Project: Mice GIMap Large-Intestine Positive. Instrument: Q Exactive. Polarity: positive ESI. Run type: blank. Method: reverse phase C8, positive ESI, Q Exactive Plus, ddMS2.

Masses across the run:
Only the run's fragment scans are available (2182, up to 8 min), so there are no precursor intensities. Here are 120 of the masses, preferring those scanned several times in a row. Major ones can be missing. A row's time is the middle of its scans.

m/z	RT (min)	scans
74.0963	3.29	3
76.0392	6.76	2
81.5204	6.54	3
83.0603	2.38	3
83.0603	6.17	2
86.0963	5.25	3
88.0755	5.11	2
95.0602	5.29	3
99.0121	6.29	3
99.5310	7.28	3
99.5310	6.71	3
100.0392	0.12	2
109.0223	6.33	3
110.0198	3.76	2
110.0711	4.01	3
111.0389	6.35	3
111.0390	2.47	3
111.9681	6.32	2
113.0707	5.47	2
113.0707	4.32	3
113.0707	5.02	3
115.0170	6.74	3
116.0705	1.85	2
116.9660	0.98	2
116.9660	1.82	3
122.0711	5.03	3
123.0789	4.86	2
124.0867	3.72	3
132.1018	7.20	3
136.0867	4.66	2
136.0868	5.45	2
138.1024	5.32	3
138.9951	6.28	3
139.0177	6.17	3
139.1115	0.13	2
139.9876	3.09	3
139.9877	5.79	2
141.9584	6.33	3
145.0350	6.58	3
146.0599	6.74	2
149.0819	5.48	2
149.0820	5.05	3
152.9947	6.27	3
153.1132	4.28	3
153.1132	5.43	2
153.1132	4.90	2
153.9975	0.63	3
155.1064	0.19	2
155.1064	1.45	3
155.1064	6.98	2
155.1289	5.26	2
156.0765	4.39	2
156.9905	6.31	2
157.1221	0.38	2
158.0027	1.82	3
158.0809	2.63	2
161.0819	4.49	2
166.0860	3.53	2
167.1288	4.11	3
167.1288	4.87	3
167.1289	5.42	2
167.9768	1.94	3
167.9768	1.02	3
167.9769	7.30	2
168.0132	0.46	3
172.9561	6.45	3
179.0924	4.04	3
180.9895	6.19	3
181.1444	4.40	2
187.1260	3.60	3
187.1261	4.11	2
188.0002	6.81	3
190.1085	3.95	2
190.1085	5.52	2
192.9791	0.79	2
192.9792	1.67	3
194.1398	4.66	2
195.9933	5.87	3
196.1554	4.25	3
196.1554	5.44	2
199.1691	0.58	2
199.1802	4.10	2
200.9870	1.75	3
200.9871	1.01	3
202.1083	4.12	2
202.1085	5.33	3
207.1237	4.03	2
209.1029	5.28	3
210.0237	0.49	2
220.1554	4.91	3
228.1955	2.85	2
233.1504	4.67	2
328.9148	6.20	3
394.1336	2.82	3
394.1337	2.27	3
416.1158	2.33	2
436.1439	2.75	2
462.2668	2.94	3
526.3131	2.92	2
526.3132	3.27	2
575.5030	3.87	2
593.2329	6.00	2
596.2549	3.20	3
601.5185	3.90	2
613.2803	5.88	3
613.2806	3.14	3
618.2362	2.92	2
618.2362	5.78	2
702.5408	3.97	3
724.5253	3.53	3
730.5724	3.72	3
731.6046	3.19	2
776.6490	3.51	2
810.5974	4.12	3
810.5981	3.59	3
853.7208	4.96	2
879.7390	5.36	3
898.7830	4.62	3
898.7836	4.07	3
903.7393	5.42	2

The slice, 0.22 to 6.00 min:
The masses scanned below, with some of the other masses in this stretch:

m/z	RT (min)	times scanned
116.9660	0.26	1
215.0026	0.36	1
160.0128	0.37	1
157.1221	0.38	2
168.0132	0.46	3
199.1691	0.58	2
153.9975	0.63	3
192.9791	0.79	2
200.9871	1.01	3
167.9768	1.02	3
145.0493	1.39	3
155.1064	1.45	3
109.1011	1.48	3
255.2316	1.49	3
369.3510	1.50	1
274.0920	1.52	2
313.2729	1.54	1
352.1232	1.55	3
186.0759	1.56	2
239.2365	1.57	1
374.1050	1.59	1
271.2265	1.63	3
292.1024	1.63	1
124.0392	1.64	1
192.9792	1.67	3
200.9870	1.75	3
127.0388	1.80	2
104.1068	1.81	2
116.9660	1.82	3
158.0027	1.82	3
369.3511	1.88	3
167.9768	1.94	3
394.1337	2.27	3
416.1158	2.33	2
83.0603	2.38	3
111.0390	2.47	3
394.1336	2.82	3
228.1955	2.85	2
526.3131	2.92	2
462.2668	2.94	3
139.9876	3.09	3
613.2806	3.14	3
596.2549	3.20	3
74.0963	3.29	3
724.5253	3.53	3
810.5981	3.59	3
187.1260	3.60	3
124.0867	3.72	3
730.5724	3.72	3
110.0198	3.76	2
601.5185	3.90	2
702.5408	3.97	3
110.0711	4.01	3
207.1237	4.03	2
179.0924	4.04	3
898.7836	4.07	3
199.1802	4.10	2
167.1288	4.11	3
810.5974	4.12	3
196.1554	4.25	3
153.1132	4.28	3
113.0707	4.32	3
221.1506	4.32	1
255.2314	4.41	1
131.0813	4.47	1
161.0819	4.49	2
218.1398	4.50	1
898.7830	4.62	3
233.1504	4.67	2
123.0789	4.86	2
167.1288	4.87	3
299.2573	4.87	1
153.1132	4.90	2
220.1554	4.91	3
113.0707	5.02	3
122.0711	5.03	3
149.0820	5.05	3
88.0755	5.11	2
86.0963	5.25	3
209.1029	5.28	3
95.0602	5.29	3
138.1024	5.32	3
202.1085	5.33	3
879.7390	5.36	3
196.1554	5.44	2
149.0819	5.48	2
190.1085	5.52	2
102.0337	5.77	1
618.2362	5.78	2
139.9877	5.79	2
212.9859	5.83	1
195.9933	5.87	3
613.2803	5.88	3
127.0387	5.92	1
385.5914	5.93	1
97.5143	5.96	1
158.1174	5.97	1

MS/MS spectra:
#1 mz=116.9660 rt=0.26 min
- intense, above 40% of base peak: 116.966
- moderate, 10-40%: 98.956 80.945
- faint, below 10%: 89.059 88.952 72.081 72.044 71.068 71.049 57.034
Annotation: Precursor loses H2O to 98.956, 2 H2O to 80.945.

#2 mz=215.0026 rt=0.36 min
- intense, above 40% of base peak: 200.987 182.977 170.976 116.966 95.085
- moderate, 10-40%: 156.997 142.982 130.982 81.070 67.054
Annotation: Precursor loses CH4O to 182.977.

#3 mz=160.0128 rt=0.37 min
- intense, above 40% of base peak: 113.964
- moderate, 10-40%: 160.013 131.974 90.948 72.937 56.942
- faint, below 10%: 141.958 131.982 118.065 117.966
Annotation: Reads as inorganic or metal-containing ion. (p = 0.65)

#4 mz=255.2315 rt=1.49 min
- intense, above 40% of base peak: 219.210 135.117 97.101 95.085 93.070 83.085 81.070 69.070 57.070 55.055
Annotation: Ion formula C16H31O2+; adduct and structure open. (p = 1.00) Likely class: Fatty Acyls.

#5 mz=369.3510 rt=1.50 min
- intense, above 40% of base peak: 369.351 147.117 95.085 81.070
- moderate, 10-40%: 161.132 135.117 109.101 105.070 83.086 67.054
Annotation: Ion formula C27H45+; adduct and structure open. (p = 1.00) Likely class: Steroids and steroid derivatives.

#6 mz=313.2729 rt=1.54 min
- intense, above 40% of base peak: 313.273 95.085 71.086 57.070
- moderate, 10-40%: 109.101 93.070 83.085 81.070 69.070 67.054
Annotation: Ion formula C19H37O3+; adduct and structure open. (p = 1.00) Likely class: Glycerolipids.

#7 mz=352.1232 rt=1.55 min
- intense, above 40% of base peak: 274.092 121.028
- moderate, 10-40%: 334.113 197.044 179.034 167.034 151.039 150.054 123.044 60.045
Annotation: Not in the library, but it fragments like Aceneuramic acid (CC(=O)NC(C(O)CC(=O)C(=O)O)C(O)C(O)C(O)CO) offset by +42.0106 = +C2H2O. Likely C13H21NO10, observed as [M+H]+. Most simply an acetyl group added, position undetermined.

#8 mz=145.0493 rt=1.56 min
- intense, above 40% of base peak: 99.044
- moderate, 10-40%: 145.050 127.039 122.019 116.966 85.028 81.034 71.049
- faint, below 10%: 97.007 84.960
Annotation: Ion formula C6H9O4+; adduct and structure open. (p = 1.00)

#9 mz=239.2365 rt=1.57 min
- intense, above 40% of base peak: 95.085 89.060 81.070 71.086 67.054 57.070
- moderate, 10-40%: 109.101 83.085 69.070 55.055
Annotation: Ion formula C16H31O+; adduct and structure open. (p = 1.00).
Structure candidates for C16H30O [M+H]+, most likely first:
  hexadec-1-yn-3-ol, C#CC(O)CCCCCCCCCCCCC (7%)
  hexadec-1-en-5-one, C=CCCC(=O)CCCCCCCCCCC (4%)
  other (89%)

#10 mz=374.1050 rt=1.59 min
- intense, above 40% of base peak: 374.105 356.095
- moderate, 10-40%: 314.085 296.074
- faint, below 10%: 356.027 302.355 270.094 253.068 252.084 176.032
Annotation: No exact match. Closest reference: N-acetylneuraminate, CC(=O)NC1C(O)CC(O)(C(=O)O)OC1C(O)C(O)CO ([M+Na]+ 332.0952), shifted by +42.0106 (+C2H2O). So [M+Na]+ of C13H21NO10. The scaffold is a hypothesis.

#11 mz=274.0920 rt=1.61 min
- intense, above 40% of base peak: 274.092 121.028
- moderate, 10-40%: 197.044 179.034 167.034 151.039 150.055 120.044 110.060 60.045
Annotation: Ion formula C11H16NO7+; adduct and structure open. (p = 1.00) Likely class: Organooxygen compounds.

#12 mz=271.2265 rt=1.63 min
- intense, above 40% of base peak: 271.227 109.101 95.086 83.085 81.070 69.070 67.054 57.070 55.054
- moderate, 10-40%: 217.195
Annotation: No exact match. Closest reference: MG 18:1 ([M+H-H2O]+ 339.2894), shifted by -68.0626 (-C5H8). Ion formula C16H31O3+. The scaffold is a hypothesis.

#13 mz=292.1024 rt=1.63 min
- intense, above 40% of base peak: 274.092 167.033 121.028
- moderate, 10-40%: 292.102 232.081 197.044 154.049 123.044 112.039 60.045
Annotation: Ion formula C11H18NO8+; adduct and structure open. (p = 1.00) Likely class: Organooxygen compounds.

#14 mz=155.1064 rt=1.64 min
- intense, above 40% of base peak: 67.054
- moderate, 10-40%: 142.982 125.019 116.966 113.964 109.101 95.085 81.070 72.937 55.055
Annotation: Ion C9H15O2+, likely [M+H]+ of C9H14O2; structure open. (p = 0.94).
Structure candidates for C9H14O2 [M+H]+, most likely first:
  2-nonen-4-olide, CCCCCC1C=CC(=O)O1 (12%)
  other (88%)

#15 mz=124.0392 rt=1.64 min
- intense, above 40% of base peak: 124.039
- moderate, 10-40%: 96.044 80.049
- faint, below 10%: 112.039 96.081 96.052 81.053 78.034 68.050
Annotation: Ion formula C6H6NO2+; adduct and structure open. (p = 1.00) Likely class: Pyridines and derivatives.

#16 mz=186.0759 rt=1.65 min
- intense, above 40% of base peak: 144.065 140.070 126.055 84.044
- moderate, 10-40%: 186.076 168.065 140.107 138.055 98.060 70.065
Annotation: Ion formula C8H12NO4+; adduct and structure open. (p = 1.00).
Structure candidates, most likely first:
  CC(=O)NC1C2OCC(O2)C(O)C1O as [M+H-H2O]+ (8%)
  N-Acetyl-D-Mannosamine, CC(=O)NC(C=O)C(O)C(O)C(O)CO as [M+H-2H2O]+ (3%)
  other (89%)

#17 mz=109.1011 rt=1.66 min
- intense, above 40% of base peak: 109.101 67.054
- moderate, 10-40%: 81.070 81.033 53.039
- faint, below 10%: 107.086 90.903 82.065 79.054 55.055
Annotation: Ion formula C8H13+; adduct and structure open. (p = 1.00)

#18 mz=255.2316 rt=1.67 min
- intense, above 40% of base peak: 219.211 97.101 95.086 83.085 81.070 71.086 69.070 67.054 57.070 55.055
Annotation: Ion formula C16H31O2+; adduct and structure open. (p = 1.00) Likely class: Fatty Acyls.

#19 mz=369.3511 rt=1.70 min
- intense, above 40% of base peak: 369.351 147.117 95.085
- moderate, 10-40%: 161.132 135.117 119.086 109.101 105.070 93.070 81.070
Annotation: Ion formula C27H45+; adduct and structure open. (p = 1.00) Likely class: Steroids and steroid derivatives.

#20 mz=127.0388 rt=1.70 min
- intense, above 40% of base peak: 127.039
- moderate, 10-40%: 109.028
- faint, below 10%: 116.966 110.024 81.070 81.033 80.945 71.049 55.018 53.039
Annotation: Ion formula C6H7O3+; adduct and structure open. (p = 1.00)

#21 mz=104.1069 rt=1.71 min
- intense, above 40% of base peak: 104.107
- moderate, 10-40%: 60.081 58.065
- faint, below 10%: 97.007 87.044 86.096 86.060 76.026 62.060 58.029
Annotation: Ion formula C5H14NO+; adduct and structure open. (p = 1.00) Likely class: Organonitrogen compounds.

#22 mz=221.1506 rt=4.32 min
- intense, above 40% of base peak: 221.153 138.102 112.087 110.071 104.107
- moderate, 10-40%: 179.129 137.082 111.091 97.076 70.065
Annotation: By mass alone: 138.102 C7H12N3+, 112.087 C5H10N3+, 110.071 C5H8N3+, 70.065 C4H8N+. Possible markers: 110.071 (histidine immonium), 70.065 (proline immonium). Tentative formulas, best first: C10H17N6+ 0.67.

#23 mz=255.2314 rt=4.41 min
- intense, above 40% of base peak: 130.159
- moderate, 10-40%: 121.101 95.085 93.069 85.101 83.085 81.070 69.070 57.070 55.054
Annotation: By mass alone: 85.101 C6H13+, 83.085 C6H11+, 69.070 C5H9+, 57.070 C4H9+, 55.054 C4H7+.

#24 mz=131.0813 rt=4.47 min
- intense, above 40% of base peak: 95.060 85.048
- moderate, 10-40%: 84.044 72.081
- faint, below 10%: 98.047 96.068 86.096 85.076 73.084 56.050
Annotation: Precursor loses 2 H2O to 95.060. Ion C5H11N2O2+, likely [M+H]+ of C5H10N2O2; structure open. (p = 0.84)

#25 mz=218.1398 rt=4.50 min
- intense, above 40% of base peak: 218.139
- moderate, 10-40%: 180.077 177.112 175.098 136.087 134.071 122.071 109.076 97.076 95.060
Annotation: Ion formula C11H16N5+; adduct and structure open. A better scan would help confirm this. (p = 0.91)

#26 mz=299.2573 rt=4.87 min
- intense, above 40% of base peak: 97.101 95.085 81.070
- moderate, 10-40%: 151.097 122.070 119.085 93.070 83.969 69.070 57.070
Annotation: Ion C18H35O3+, likely [M+H]+ of C18H34O3; structure open. (p = 0.83)

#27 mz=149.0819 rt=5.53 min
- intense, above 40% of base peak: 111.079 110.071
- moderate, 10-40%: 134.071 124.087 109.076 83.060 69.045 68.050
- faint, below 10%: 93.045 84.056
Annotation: Tentative composition C7H9N4+.

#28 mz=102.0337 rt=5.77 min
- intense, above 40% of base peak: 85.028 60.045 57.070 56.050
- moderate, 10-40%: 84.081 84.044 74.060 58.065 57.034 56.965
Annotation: No annotation.

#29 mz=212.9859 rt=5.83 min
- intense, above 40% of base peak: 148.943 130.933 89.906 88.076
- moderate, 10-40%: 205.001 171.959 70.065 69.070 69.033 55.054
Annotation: No confident match or formula.

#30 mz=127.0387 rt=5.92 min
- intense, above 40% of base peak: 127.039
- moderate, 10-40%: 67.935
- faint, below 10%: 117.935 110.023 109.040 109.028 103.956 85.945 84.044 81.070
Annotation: Precursor loses H2O to 109.028. Ion formula C6H7O3+; adduct and structure open.

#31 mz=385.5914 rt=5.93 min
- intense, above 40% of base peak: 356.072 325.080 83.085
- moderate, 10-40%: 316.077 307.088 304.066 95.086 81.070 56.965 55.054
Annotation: By mass alone: 95.086 C7H11+, 83.085 C6H11+, 81.070 C6H9+, 55.054 C4H7+.

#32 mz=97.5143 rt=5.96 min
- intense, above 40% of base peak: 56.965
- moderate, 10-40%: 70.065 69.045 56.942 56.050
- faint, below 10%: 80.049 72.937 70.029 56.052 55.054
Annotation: No annotation.

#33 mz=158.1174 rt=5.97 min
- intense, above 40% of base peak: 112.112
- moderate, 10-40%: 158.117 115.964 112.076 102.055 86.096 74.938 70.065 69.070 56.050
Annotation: Precursor loses CH2O2 to 112.112, C2H6O to 112.076, C4H8 to 102.055. Ion C8H16NO2+, likely [M+H]+ of C8H15NO2; structure open. (p = 0.84).
Structure candidates for C8H15NO2 [M+H]+, most likely first:
  2-(ethenylamino)-4-methylpentanoic acid, C=CNC(CC(C)C)C(=O)O (12%)
  2-methyl-4-(2-methylpropyl)-1,3-oxazolidin-5-one, CC(C)CC1NC(C)OC1=O (4%)
  other (84%)

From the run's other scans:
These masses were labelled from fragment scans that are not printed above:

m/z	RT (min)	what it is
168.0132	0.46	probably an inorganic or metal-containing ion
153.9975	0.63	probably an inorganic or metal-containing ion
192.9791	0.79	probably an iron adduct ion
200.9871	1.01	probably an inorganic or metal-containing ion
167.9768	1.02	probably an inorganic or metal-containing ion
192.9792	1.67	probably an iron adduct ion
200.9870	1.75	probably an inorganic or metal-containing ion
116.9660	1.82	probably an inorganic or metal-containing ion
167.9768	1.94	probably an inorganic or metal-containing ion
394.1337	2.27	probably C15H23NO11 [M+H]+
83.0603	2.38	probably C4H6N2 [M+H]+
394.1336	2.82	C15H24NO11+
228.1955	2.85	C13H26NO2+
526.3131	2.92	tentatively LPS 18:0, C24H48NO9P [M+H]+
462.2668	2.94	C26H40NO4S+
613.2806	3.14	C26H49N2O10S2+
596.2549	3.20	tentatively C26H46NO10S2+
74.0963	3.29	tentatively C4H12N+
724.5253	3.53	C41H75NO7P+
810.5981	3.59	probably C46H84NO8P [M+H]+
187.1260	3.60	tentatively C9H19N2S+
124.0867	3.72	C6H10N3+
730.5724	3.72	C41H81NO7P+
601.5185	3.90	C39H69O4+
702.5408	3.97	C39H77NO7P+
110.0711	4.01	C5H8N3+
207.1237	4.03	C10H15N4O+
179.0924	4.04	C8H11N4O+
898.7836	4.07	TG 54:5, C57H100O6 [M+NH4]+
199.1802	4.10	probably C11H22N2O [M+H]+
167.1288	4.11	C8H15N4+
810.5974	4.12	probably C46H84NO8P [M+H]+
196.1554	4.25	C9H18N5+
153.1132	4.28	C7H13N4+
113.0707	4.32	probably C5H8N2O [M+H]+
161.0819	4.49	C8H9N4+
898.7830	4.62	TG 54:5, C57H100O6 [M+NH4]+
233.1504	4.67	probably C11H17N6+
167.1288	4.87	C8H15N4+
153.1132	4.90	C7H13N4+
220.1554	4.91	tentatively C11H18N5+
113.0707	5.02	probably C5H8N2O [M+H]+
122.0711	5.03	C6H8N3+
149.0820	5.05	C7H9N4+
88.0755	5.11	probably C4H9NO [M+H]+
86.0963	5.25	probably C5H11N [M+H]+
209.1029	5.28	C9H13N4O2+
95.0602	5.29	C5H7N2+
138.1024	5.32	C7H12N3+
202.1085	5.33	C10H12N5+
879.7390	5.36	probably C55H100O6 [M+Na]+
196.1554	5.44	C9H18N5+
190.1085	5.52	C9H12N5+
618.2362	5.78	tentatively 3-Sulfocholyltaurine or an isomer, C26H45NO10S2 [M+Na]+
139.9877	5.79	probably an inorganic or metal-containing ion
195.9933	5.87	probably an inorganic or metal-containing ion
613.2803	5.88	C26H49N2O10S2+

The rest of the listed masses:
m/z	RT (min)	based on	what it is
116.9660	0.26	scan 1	unknown
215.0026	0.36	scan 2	unknown
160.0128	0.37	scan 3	probably an inorganic or metal-containing ion
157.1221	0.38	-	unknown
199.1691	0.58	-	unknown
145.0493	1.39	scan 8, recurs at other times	C6H9O4+ (perhaps background, or a peak's tail)
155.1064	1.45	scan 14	probably C9H14O2 [M+H]+
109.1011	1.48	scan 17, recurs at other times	C8H13+ (perhaps background, or a peak's tail)
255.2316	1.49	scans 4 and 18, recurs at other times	C16H31O2+ (perhaps background, or a peak's tail)
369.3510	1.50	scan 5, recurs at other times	C27H45+ (perhaps background, or a peak's tail)
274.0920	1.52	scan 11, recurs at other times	C11H16NO7+ (perhaps background, or a peak's tail)
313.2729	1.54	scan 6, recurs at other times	C19H37O3+ (perhaps background, or a peak's tail)
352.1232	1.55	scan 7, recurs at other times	probably C13H21NO10 [M+H]+ (perhaps background, or a peak's tail)
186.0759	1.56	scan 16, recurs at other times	C8H12NO4+ (perhaps background, or a peak's tail)
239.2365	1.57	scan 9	C16H31O+
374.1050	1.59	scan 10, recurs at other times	probably C13H21NO10 [M+Na]+ (perhaps background, or a peak's tail)
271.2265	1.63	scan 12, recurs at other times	C16H31O3+ (perhaps background, or a peak's tail)
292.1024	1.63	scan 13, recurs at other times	C11H18NO8+ (perhaps background, or a peak's tail)
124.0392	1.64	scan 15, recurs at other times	C6H6NO2+ (perhaps background, or a peak's tail)
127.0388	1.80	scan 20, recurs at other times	C6H7O3+ (perhaps background, or a peak's tail)
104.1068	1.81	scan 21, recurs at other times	C5H14NO+ (perhaps background, or a peak's tail)
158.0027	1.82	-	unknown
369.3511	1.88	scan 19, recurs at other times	C27H45+ (perhaps background, or a peak's tail)
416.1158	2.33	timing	probably [M+Na]+ of the molecule that gives 394.1337 (C15H23NO11)
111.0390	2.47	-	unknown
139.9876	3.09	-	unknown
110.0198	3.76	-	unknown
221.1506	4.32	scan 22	unknown
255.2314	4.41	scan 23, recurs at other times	unknown (perhaps background, or a peak's tail)
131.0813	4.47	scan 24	probably C5H10N2O2 [M+H]+
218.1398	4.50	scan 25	probably C11H16N5+
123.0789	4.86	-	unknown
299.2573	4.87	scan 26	probably C18H34O3 [M+H]+
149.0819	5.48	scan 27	tentatively C7H9N4+
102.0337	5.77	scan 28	unknown
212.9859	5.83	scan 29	unknown
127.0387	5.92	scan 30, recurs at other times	probably C6H7O3+ (perhaps background, or a peak's tail)
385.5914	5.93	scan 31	unknown
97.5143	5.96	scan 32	unknown
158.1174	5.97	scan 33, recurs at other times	probably C8H15NO2 [M+H]+ (perhaps background, or a peak's tail)

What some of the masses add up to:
- At 2.27 min, 2 masses probably come from one molecule, C15H23NO11: 394.1337 [M+H]+ and 416.1158 [M+Na]+.